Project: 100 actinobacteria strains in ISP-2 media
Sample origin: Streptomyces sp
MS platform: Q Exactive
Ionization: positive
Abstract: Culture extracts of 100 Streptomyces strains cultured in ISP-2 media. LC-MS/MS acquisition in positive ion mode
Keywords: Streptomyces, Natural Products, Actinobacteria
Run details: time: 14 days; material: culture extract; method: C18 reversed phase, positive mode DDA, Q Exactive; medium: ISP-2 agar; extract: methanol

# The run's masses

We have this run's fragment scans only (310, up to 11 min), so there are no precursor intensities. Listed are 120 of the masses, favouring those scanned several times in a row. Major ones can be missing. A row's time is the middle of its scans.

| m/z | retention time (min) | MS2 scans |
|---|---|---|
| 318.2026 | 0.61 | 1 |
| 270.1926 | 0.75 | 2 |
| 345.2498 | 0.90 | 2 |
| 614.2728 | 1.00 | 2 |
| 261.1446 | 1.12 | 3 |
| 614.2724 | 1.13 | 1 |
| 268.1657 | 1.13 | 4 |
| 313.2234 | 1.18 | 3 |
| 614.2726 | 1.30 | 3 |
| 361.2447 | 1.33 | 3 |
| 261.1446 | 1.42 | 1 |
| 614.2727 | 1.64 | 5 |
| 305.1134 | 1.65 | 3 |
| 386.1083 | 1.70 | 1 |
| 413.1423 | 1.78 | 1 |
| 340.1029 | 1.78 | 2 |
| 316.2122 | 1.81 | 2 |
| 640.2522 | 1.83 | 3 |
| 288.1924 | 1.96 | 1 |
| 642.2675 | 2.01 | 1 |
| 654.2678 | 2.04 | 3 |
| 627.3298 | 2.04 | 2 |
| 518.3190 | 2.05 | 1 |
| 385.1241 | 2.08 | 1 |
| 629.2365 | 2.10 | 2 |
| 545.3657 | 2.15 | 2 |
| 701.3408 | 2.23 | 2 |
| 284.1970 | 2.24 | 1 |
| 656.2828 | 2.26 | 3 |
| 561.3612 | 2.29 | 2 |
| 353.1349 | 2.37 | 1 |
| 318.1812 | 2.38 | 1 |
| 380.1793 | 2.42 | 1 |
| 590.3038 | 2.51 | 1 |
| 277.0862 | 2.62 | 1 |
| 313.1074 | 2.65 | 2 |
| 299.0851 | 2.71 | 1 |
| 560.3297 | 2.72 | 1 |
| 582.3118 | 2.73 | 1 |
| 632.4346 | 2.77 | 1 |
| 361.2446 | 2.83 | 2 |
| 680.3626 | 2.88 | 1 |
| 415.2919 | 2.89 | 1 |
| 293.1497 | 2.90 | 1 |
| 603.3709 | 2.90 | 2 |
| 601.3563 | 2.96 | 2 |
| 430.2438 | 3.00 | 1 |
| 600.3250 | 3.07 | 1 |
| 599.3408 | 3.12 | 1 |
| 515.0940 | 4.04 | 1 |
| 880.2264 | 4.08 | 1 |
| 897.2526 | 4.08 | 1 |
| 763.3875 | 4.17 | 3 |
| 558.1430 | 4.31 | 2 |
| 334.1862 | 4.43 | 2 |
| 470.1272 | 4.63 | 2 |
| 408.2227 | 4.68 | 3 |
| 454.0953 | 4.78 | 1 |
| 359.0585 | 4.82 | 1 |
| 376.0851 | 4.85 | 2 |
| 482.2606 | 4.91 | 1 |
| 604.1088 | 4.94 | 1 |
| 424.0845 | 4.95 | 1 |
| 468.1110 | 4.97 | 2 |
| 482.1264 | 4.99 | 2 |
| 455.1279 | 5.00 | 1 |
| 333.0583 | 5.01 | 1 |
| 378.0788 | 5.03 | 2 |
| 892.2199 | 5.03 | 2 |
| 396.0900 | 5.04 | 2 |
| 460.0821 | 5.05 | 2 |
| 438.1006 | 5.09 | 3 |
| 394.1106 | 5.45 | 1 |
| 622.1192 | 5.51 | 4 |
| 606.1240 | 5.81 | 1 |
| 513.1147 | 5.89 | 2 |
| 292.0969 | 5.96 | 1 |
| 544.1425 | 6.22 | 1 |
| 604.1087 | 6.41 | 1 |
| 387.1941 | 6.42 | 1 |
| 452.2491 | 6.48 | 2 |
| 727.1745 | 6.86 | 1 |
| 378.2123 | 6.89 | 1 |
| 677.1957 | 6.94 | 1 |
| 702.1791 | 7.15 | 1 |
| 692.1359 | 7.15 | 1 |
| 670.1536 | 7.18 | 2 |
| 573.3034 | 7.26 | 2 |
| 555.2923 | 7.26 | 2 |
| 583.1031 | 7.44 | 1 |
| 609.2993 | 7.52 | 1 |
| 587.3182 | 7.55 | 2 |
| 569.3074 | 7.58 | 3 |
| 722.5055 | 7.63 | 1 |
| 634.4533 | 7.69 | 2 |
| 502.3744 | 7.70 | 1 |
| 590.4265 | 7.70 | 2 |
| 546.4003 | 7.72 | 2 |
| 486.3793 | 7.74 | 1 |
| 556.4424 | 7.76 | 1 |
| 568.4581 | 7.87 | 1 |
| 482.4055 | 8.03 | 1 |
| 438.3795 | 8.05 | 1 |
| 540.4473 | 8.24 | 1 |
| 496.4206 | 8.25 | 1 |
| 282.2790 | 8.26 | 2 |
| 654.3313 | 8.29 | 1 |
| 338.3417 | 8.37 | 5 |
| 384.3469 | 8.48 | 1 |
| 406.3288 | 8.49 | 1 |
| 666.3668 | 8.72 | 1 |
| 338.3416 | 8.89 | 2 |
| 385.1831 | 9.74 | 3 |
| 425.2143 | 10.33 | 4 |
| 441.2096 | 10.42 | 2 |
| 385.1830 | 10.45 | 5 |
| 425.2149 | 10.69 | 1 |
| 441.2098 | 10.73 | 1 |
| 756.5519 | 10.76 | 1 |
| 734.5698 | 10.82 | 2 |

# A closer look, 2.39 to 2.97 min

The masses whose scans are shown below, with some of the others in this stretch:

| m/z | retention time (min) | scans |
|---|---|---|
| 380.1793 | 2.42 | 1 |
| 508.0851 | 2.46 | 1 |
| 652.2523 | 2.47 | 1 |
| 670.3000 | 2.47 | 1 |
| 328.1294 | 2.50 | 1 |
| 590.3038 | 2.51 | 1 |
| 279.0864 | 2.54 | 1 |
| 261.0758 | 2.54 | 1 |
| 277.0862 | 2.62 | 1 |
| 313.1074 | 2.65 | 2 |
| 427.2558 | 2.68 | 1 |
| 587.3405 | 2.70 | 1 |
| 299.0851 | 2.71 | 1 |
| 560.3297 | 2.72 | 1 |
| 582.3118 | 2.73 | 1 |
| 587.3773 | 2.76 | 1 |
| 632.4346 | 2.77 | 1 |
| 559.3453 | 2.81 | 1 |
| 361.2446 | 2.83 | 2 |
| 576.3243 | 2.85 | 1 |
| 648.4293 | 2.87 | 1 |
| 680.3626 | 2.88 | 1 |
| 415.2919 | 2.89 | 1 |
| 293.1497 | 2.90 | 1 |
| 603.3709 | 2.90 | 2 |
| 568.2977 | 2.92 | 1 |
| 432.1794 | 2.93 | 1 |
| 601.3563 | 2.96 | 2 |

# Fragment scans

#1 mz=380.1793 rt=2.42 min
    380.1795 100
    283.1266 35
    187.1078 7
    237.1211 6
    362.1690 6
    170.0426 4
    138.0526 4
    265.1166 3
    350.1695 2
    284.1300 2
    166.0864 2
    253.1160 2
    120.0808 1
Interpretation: C16H27N3NaO6+; most likely C16H27N3O6 as [M+Na]+. No structure assigned. Estimated probability 0.97. Likely class: Carboxylic acids and derivatives.
Fragment ions:
- 120.0808: C8H10N+
- 138.0526: C5H9NNaO2+
- 166.0864: C9H12NO2+
- 170.0426: C5H9NNaO4+
- 187.1078: C8H15N2O3+
- 237.1211: C10H18N2NaO3+
- 253.1160: C10H18N2NaO4+
- 265.1166: C11H18N2NaO4+
- 283.1266: C11H20N2NaO5+ loss of C5H7NO
- 350.1695: C15H25N3NaO5+ loss of CH2O
- 362.1690: C16H25N3NaO5+ loss of H2O
- 380.1795: C16H27N3NaO6+ precursor

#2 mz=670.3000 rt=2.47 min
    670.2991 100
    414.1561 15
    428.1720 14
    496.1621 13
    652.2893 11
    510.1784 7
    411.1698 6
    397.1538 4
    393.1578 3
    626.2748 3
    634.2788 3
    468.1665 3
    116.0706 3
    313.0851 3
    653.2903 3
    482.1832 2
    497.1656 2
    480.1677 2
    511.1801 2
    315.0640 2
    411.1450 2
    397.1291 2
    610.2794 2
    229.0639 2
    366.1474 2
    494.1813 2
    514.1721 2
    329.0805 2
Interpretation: Precursor loses H2O to 652.2893, 2 H2O to 634.2788, C2H4O2 to 610.2794. Candidate ion formulas, none certain: C39H44NO9+, score 0.73; C31H48N3O11S+, score 0.20. Top candidate: [M+H]+ of C39H43NO9. Assuming C39H44NO9+: fragments: 652.2893 C39H42NO8+, 634.2788 C39H40NO7+, 626.2748 C37H40NO8+, 610.2794 C37H40NO7+, 510.1784 C27H28NO9+, 496.1621 C26H26NO9+, 494.1813 C27H28NO8+, 482.1832 C26H28NO8+, 480.1677 C26H26NO8+, 468.1665 C25H26NO8+, 428.1720 C23H26NO7+, 414.1561 C22H24NO7+, 411.1450 C23H23O7+, 397.1291 C22H21O7+, 366.1474 C25H20NO2+, 329.0805 C21H13O4+, 315.0640 C20H11O4+, 313.0851 C21H13O3+, 229.0639 C17H9O+, 116.0706 C5H10NO2+.

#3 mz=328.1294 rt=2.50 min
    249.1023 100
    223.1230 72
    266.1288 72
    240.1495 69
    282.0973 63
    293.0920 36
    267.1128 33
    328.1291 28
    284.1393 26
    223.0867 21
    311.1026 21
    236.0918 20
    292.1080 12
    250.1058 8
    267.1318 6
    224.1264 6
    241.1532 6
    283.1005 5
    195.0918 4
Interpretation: Formula C17H17N3O4 ([M+H]+), rings plus double bonds: 11. No structure assigned.
Fragment ions:
- 195.0918: C13H11N2+
- 223.0867: C14H11N2O+
- 223.1230: C15H15N2+
- 236.0918: C12H14NO4+ loss of C5H4N2
- 240.1495: C15H18N3+ loss of C2O4
- 249.1023: C16H13N2O+ loss of CH5NO3
- 266.1288: C16H16N3O+ loss of CH2O3
- 267.1128: C16H15N2O2+ loss of CH3NO2
- 284.1393: C16H18N3O2+ loss of CO2
- 292.1080: C17H14N3O2+ loss of 2 H2O
- 293.0920: C17H13N2O3+ loss of H2O + NH3
- 311.1026: C17H15N2O4+ loss of NH3
- 328.1291: C17H18N3O4+ precursor

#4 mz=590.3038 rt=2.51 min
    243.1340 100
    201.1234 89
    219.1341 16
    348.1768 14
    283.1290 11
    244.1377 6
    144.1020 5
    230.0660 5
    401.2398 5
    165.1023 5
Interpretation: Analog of MFO-1 (CC(=O)N(O)CCCCCN=C(O)CCC(=O)N(O)CCCCCN=C(O)CCC(=O)N(O)CCCCC(=O)O); mass difference +13.9793, +O -H2. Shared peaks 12, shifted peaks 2. Ion C25H44N5O11+, neutral C25H43N5O11. The link is tentative.
Fragment ions:
- 144.1020: C7H14NO2+
- 165.1023: C9H13N2O+
- 201.1234: C9H17N2O3+
- 243.1340: C11H19N2O4+
- 283.1290: C13H19N2O5+
- 348.1768: C14H26N3O7+

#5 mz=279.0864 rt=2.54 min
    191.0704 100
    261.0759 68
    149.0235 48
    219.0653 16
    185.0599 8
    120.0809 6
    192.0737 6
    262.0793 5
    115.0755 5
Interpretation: Ion formula C14H15O6+; adduct and structure open. Estimated probability 1.00.
Fragment ions:
- 115.0755: C6H11O2+
- 149.0235: C8H5O3+
- 185.0599: C12H9O2+ loss of C2H6O4
- 191.0704: C11H11O3+ loss of C3H4O3
- 219.0653: C12H11O4+ loss of C2H4O2
- 261.0759: C14H13O5+ loss of H2O

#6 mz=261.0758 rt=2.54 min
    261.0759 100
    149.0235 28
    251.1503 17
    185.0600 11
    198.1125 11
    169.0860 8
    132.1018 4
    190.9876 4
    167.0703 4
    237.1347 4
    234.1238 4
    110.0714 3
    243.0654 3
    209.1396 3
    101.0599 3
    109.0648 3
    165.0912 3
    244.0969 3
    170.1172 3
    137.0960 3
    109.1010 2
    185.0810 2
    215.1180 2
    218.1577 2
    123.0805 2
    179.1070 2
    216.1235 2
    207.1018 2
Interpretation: Ion formula C14H13O5+; adduct and structure open.

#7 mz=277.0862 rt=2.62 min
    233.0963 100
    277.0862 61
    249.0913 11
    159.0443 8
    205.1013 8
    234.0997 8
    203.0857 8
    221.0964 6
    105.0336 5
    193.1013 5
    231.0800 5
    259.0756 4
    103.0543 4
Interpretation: Ion formula C18H13O3+; adduct and structure open. Estimated probability 1.00.
Fragment ions:
- 103.0543: C8H7+
- 105.0336: C7H5O+
- 159.0443: C10H7O2+
- 193.1013: C15H13+ loss of C3O3
- 203.0857: C16H11+ loss of C2H2O3
- 205.1013: C16H13+ loss of C2O3
- 221.0964: C16H13O+ loss of C2O2
- 231.0800: C17H11O+ loss of CH2O2
- 233.0963: C17H13O+ loss of CO2
- 249.0913: C17H13O2+ loss of CO
- 259.0756: C18H11O2+ loss of H2O
- 277.0862: C18H13O3+ precursor

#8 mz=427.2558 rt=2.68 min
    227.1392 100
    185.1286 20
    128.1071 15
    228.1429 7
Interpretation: Tentative composition C20H35N4O6+. Estimated probability 0.69.
Fragment ions:
- 128.1071: C7H14NO+
- 185.1286: C9H17N2O2+
- 227.1392: C11H19N2O3+

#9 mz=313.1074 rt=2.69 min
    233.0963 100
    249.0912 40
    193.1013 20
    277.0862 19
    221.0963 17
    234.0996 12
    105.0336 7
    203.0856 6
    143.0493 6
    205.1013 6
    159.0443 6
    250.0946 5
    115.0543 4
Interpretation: C18H17O5+; most likely C18H16O5 as [M+H]+. No structure assigned. Estimated probability 0.99.
Fragment ions:
- 105.0336: C7H5O+
- 115.0543: C9H7+
- 143.0493: C10H7O+
- 159.0443: C10H7O2+
- 193.1013: C15H13+
- 203.0856: C16H11+
- 205.1013: C16H13+
- 221.0963: C16H13O+ loss of C2H4O4
- 233.0963: C17H13O+ loss of CH4O4
- 249.0912: C17H13O2+ loss of CH2O2 + H2O
- 277.0862: C18H13O3+ loss of 2 H2O

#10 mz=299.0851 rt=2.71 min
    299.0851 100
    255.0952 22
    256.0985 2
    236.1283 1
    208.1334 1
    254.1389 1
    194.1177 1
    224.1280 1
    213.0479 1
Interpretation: Precursor loses CO2 to 255.0952. Candidate ion formulas, none certain: C16H15N2O2S+, score 0.24.

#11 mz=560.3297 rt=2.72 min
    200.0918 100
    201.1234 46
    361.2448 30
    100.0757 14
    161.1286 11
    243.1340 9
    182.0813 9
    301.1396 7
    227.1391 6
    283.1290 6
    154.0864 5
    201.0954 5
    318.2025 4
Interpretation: C25H46N5O9+; most likely C25H45N5O9 as [M+H]+. No structure assigned. Estimated probability 0.96.
Fragment ions:
- 100.0757: C5H10NO+
- 154.0864: C8H12NO2+
- 161.1286: C7H17N2O2+
- 182.0813: C9H12NO3+
- 200.0918: C9H14NO4+
- 201.1234: C9H17N2O3+
- 227.1391: C11H19N2O3+
- 243.1340: C11H19N2O4+
- 283.1290: C13H19N2O5+
- 301.1396: C13H21N2O6+
- 318.2025: C14H28N3O5+
- 361.2448: C16H33N4O5+
Ranked candidates for C25H45N5O9 [M+H]+:
- CC(=O)NCCCCCN(O)C(=O)CCC(=O)NCCCCCN(O)C(=O)CCC(=O)NC(C(=O)O)C(C)C (in silico): 5%
- CC(=O)NCCCCCN(O)C(=O)CCC(=O)NCCCCCN(O)C(=O)CCC(=O)NCCCCC(=O)O (in silico): 5%
- CC(=O)N(O)CCCCCNC(=O)CCC(=O)N(O)CCCCCNC(=O)CCC(=O)N(O)CCCCC=O (in silico): 4%
- other: 86%

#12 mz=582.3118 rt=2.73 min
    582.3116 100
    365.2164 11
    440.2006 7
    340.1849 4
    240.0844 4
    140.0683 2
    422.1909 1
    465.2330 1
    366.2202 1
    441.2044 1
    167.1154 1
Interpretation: Elutes with scan 11, and together they fit one molecule, C25H45N5O9, as [M+H]+ there and [M+Na]+ here. The ion is then C25H45N5NaO9+.
Fragment ions:
- 140.0683: C5H11NNaO2+
- 167.1154: C7H16N2NaO+
- 422.1909: C18H29N3NaO7+
- 582.3116: C25H45N5NaO9+ precursor

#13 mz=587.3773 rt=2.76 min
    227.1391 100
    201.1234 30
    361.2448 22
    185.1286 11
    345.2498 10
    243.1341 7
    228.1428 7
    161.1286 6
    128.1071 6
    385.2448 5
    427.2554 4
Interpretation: Tentatively CC(=O)NCCCCCNC(=O)CCC(=O)N(O)CCCCCNC(=O)CCC(=O)N(O)CCCCCNC(C)=O (C27H50N6O8, [M+H]+). Estimated probability 0.57. Likely class: Fatty Acyls.
Fragment ions:
- 128.1071: C7H14NO+
- 161.1286: C7H17N2O2+
- 185.1286: C9H17N2O2+
- 201.1234: C9H17N2O3+
- 227.1391: C11H19N2O3+
- 345.2498: C16H33N4O4+
- 361.2448: C16H33N4O5+
- 385.2448: C18H33N4O5+
- 427.2554: C20H35N4O6+
Ranked candidates for C27H50N6O8 [M+H]+:
- CC(=O)NCCCCCNC(=O)CCC(=O)N(O)CCCCCNC(=O)CCC(=O)N(O)CCCCCNC(C)=O: 57%
- CC(=O)NCCCCCNC(=O)CCC(=O)NCCCCCN(O)C(=O)CCC(=O)NCCCCCN(O)C(C)=O: 12%
- other: 31%

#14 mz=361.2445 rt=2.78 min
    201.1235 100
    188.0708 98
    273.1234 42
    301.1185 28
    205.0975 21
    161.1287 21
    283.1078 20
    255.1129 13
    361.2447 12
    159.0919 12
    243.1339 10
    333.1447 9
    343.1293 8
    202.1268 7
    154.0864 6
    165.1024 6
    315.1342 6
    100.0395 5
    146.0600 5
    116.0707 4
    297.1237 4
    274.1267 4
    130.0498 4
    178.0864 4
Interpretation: Tentatively CC(=O)N(O)CCCCCNC(=O)CCC(=O)N(O)CCCCCN or a related isomer (C16H32N4O5, [M+H]+). Estimated probability 0.51.
Fragment ions:
- 100.0395: C4H6NO2+
- 116.0707: C5H10NO2+
- 130.0498: C5H8NO3+
- 146.0600: C9H8NO+
- 154.0864: C8H12NO2+
- 159.0919: C10H11N2+
- 161.1287: C7H17N2O2+
- 165.1024: C9H13N2O+
- 178.0864: C10H12NO2+
- 188.0708: C11H10NO2+
- 201.1235: C9H17N2O3+
- 243.1339: C11H19N2O4+
- 361.2447: C16H33N4O5+ precursor
Ranked candidates for C16H32N4O5 [M+H]+:
- CC(=O)N(O)CCCCCNC(=O)CCC(=O)N(O)CCCCCN: 36%
- other: 64%

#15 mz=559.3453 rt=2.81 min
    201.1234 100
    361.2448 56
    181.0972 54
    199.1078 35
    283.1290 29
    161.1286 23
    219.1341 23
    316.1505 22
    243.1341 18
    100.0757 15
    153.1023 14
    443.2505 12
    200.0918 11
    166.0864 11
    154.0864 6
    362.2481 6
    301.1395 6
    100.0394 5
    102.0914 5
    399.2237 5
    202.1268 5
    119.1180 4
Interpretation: Tentatively CC(=O)N(O)CCCCCNC(=O)CCC(=O)N(O)CC=CCCNC(=O)CCC(=O)N(O)CCCCCN or a related isomer (C25H46N6O8, [M+H]+). Estimated probability 0.52.
Fragment ions:
- 100.0394: C4H6NO2+
- 100.0757: C5H10NO+
- 102.0914: C5H12NO+
- 119.1180: C5H15N2O+
- 153.1023: C8H13N2O+
- 154.0864: C8H12NO2+
- 161.1286: C7H17N2O2+
- 166.0864: C9H12NO2+
- 181.0972: C9H13N2O2+
- 199.1078: C9H15N2O3+
- 200.0918: C9H14NO4+
- 201.1234: C9H17N2O3+
- 316.1505: C13H22N3O6+
- 361.2448: C16H33N4O5+
- 399.2237: C18H31N4O6+
- 443.2505: C20H35N4O7+

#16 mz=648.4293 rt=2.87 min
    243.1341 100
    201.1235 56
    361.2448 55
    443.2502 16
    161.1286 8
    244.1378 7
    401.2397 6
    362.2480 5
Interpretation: Tentatively CC(=O)N(O)CCCCCNC(=O)CCC(=O)N(O)CCCCCNC(=O)CCC(=O)N(O)CCCCCNC(=O)C(C)C (C29H54N6O9, [M+NH4]+). Estimated probability 0.52. Likely class: Fatty Acyls.
Fragment ions:
- 161.1286: C7H17N2O2+
- 201.1235: C9H17N2O3+
- 361.2448: C16H33N4O5+
- 401.2397: C18H33N4O6+
- 443.2502: C20H35N4O7+
Ranked candidates for C29H54N6O9 [M+NH4]+:
- CC(=O)N(O)CCCCCNC(=O)CCC(=O)N(O)CCCCCNC(=O)CCC(=O)N(O)CCCCCNC(=O)C(C)C: 52%
- CCCC(=O)NCCCCCN(O)C(=O)CCC(=O)NCCCCCN(O)C(=O)CCC(=O)NCCCCCN(O)C(C)=O: 15%
- other: 33%

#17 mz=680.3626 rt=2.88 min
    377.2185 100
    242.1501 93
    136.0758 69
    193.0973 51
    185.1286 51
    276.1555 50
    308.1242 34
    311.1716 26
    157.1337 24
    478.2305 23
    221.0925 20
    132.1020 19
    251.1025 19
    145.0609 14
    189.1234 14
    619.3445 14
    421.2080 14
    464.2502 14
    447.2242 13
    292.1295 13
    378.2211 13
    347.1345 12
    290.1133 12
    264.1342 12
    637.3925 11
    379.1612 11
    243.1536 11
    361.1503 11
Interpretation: Tentative composition C31H50N7O10+. Estimated probability 0.84.
Fragment ions:
- 132.1020: C6H14NO2+
- 136.0758: C8H10NO+
- 145.0609: C5H9N2O3+
- 157.1337: C8H17N2O+
- 185.1286: C9H17N2O2+
- 189.1234: C8H17N2O3+
- 193.0973: C10H13N2O2+
- 221.0925: C11H13N2O3+
- 242.1501: C11H20N3O3+
- 251.1025: C12H15N2O4+
- 264.1342: C13H18N3O3+
- 290.1133: C14H16N3O4+
- 478.2305: C22H32N5O7+
- 619.3445: C30H47N6O8+ loss of CH3NO2

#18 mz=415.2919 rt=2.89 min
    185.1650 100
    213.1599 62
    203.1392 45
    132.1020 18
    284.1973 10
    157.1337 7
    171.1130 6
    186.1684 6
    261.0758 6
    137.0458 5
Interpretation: C20H39N4O5+; most likely C20H38N4O5 as [M+H]+. No structure assigned. Estimated probability 0.99.
Fragment ions:
- 132.1020: C6H14NO2+
- 137.0458: C5H5N4O+
- 157.1337: C8H17N2O+
- 171.1130: C8H15N2O2+
- 185.1650: C10H21N2O+
- 203.1392: C9H19N2O3+
- 213.1599: C11H21N2O2+
- 284.1973: C14H26N3O3+
Ranked candidates for C20H38N4O5 [M+H]+:
- CC(C)CC(NC(=O)C(C)NC(=O)C(CC(C)C)NC(=O)C(N)C(C)C)C(=O)O: 4%
- CCC(C)C(N)C(=O)NC(C(=O)NC(C)C(=O)NC(CC(C)C)C(=O)O)C(C)C (in silico): 3%
- CC(C)CC(N)C(=O)NC(C(=O)NC(C)C(=O)NC(CC(C)C)C(=O)O)C(C)C (in silico): 3%
- CCC(C)C(N)C(=O)NC(C(=O)NC(C)C(=O)NC(C(=O)O)C(C)CC)C(C)C (in silico): 3%
- other: 87%

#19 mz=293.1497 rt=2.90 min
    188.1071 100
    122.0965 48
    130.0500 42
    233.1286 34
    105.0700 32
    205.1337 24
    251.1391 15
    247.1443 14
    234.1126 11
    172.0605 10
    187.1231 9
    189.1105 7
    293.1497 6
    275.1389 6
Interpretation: Likely 2-acetamido-5-oxo-5-(2-phenylethylamino)pentanoic acid, CC(=O)NC(CCC(=O)NCCc1ccccc1)C(=O)O (C15H20N2O4, [M+H]+). Estimated probability 0.70.
Fragment ions:
- 105.0700: C8H9+ from *CCc1ccccc1
- 122.0965: C8H12N+ from *NCCc1ccccc1
- 130.0500: C5H8NO3+ from *CC(NC(C)=O)C(=O)O
- 172.0605: C7H10NO4+ from *C(=O)CCC(NC(C)=O)C(=O)O
- 187.1231: C12H15N2+
- 188.1071: C12H14NO+
- 205.1337: C12H17N2O+ loss of C3H4O3
- 233.1286: C13H17N2O2+ loss of C2H4O2
- 234.1126: C13H16NO3+ from *C(CCC(=O)NCCc1ccccc1)C(=O)O
- 247.1443: C14H19N2O2+ loss of CH2O2
- 251.1391: C13H19N2O3+ loss of C2H2O
- 275.1389: C15H19N2O3+ loss of H2O
- 293.1497: C15H21N2O4+ precursor
Ranked candidates for C15H20N2O4 [M+H]+:
- 2-acetamido-5-oxo-5-(2-phenylethylamino)pentanoic acid, CC(=O)NC(CCC(=O)NCCc1ccccc1)C(=O)O: 70%
- other: 30%

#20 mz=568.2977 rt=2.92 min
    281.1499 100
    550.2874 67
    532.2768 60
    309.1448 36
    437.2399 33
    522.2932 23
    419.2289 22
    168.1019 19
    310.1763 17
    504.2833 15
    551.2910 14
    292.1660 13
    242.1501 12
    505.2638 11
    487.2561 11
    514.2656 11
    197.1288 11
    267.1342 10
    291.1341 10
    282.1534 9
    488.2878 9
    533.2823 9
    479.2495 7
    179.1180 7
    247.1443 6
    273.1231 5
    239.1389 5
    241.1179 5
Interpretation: C26H42N5O9+; most likely C26H41N5O9 as [M+H]+. No structure assigned. Estimated probability 0.82. Likely class: Polypeptides. A better scan would help confirm this.
Fragment ions:
- 168.1019: C9H14NO2+
- 179.1180: C10H15N2O+
- 197.1288: C10H17N2O2+
- 239.1389: C12H19N2O3+
- 241.1179: C11H17N2O4+
- 242.1501: C11H20N3O3+
- 247.1443: C14H19N2O2+
- 267.1342: C13H19N2O4+
- 273.1231: C15H17N2O3+
- 281.1499: C14H21N2O4+
- 291.1341: C15H19N2O4+
- 292.1660: C15H22N3O3+
- 309.1448: C15H21N2O5+
- 310.1763: C15H24N3O4+
- 437.2399: C21H33N4O6+
- 479.2495: C23H35N4O7+ loss of C3H7NO2
- 487.2561: C25H35N4O6+
- 504.2833: C25H38N5O6+ loss of CH2O2 + H2O
- 505.2638: C25H37N4O7+ loss of CH5NO2
- 514.2656: C26H36N5O6+ loss of 3 H2O
- 522.2932: C25H40N5O7+ loss of CH2O2
- 532.2768: C26H38N5O7+ loss of 2 H2O
- 550.2874: C26H40N5O8+ loss of H2O

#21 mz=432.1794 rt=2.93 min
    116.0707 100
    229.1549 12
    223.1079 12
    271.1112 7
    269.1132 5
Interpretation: C18H30N3O7S+; most likely C18H29N3O7S as [M+H]+. No structure assigned. Estimated probability 0.98.
Fragment ions:
- 116.0707: C5H10NO2+
- 223.1079: C11H15N2O3+
- 229.1549: C11H21N2O3+
- 269.1132: C12H17N2O5+
- 271.1112: C12H19N2O3S+

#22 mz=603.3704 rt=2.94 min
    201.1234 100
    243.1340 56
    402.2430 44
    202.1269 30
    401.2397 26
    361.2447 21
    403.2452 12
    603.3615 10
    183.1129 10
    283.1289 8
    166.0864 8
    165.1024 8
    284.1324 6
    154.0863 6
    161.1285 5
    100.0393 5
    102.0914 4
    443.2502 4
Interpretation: Likely CC(=O)NCCCCCN(O)C(=O)CCC(=O)NCCCCCN(O)C(=O)CCC(=O)NCCCCCN(O)C(C)=O or a close isomer (C27H50N6O9, [M+H]+). Estimated probability 0.70. Likely class: Fatty Acyls.
Fragment ions:
- 100.0393: C4H6NO2+
- 102.0914: C5H12NO+
- 154.0863: C8H12NO2+
- 161.1285: C7H17N2O2+
- 165.1024: C9H13N2O+
- 166.0864: C9H12NO2+
- 183.1129: C9H15N2O2+
- 201.1234: C9H17N2O3+
- 361.2447: C16H33N4O5+
- 401.2397: C18H33N4O6+
- 443.2502: C20H35N4O7+
Ranked candidates for C27H50N6O9 [M+H]+:
- CC(=O)NCCCCCN(O)C(=O)CCC(=O)NCCCCCN(O)C(=O)CCC(=O)NCCCCCN(O)C(C)=O: 18%
- other: 82%

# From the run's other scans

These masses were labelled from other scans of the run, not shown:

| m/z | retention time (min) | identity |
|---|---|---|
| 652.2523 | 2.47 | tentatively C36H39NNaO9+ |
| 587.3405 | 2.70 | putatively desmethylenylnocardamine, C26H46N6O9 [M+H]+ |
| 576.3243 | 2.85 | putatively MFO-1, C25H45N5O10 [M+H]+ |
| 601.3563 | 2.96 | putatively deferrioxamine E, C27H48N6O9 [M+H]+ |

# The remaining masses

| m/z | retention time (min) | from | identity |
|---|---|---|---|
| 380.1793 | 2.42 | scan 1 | probably C16H27N3O6 [M+Na]+ |
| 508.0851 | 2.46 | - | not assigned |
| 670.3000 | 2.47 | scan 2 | not assigned |
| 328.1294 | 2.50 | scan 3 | probably C17H17N3O4 [M+H]+ |
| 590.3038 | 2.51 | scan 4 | C25H44N5O11+ |
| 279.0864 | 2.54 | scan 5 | C14H15O6+ |
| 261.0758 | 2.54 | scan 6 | probably C14H13O5+ |
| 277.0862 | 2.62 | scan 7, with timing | probably [M+H-2H2O]+ of the molecule that gives 313.1074 (C18H16O5) |
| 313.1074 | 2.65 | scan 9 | probably C18H16O5 [M+H]+ |
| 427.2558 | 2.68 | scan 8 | tentatively C20H35N4O6+ |
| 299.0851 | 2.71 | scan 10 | not assigned |
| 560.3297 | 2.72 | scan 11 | probably C25H45N5O9 [M+H]+ |
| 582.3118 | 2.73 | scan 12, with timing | probably [M+Na]+ of the molecule that gives 560.3297 (C25H45N5O9) |
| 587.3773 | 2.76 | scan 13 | tentatively CC(=O)NCCCCCNC(=O)CCC(=O)N(O)CCCCCNC(=O)CCC(=O)N(O)CCCCCNC(C)=O, C27H50N6O8 [M+H]+ |
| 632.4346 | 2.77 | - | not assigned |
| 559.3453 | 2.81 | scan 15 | tentatively CC(=O)N(O)CCCCCNC(=O)CCC(=O)N(O)CC=CCCNC(=O)CCC(=O)N(O)CCCCCN or an isomer, C25H46N6O8 [M+H]+ |
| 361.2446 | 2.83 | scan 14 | tentatively CC(=O)N(O)CCCCCNC(=O)CCC(=O)N(O)CCCCCN or an isomer, C16H32N4O5 [M+H]+ |
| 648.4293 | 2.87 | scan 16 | tentatively CC(=O)N(O)CCCCCNC(=O)CCC(=O)N(O)CCCCCNC(=O)CCC(=O)N(O)CCCCCNC(=O)C(C)C, C29H54N6O9 [M+NH4]+ |
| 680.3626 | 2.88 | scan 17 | tentatively C31H50N7O10+ |
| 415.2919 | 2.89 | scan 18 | probably C20H38N4O5 [M+H]+ |
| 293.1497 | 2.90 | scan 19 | likely 2-acetamido-5-oxo-5-(2-phenylethylamino)pentanoic acid, C15H20N2O4 [M+H]+ |
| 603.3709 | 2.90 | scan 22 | likely CC(=O)NCCCCCN(O)C(=O)CCC(=O)NCCCCCN(O)C(=O)CCC(=O)NCCCCCN(O)C(C)=O or an isomer, C27H50N6O9 [M+H]+ |
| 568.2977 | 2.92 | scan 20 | probably C26H41N5O9 [M+H]+ |
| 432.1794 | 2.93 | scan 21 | probably C18H29N3O7S [M+H]+ |

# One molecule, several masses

- At 2.65 min, 2 masses probably come from one molecule, C18H16O5: 313.1074 [M+H]+ and 277.0862 [M+H-2H2O]+.
- At 2.72 min, 2 masses probably come from one molecule, C25H45N5O9: 560.3297 [M+H]+ and 582.3118 [M+Na]+.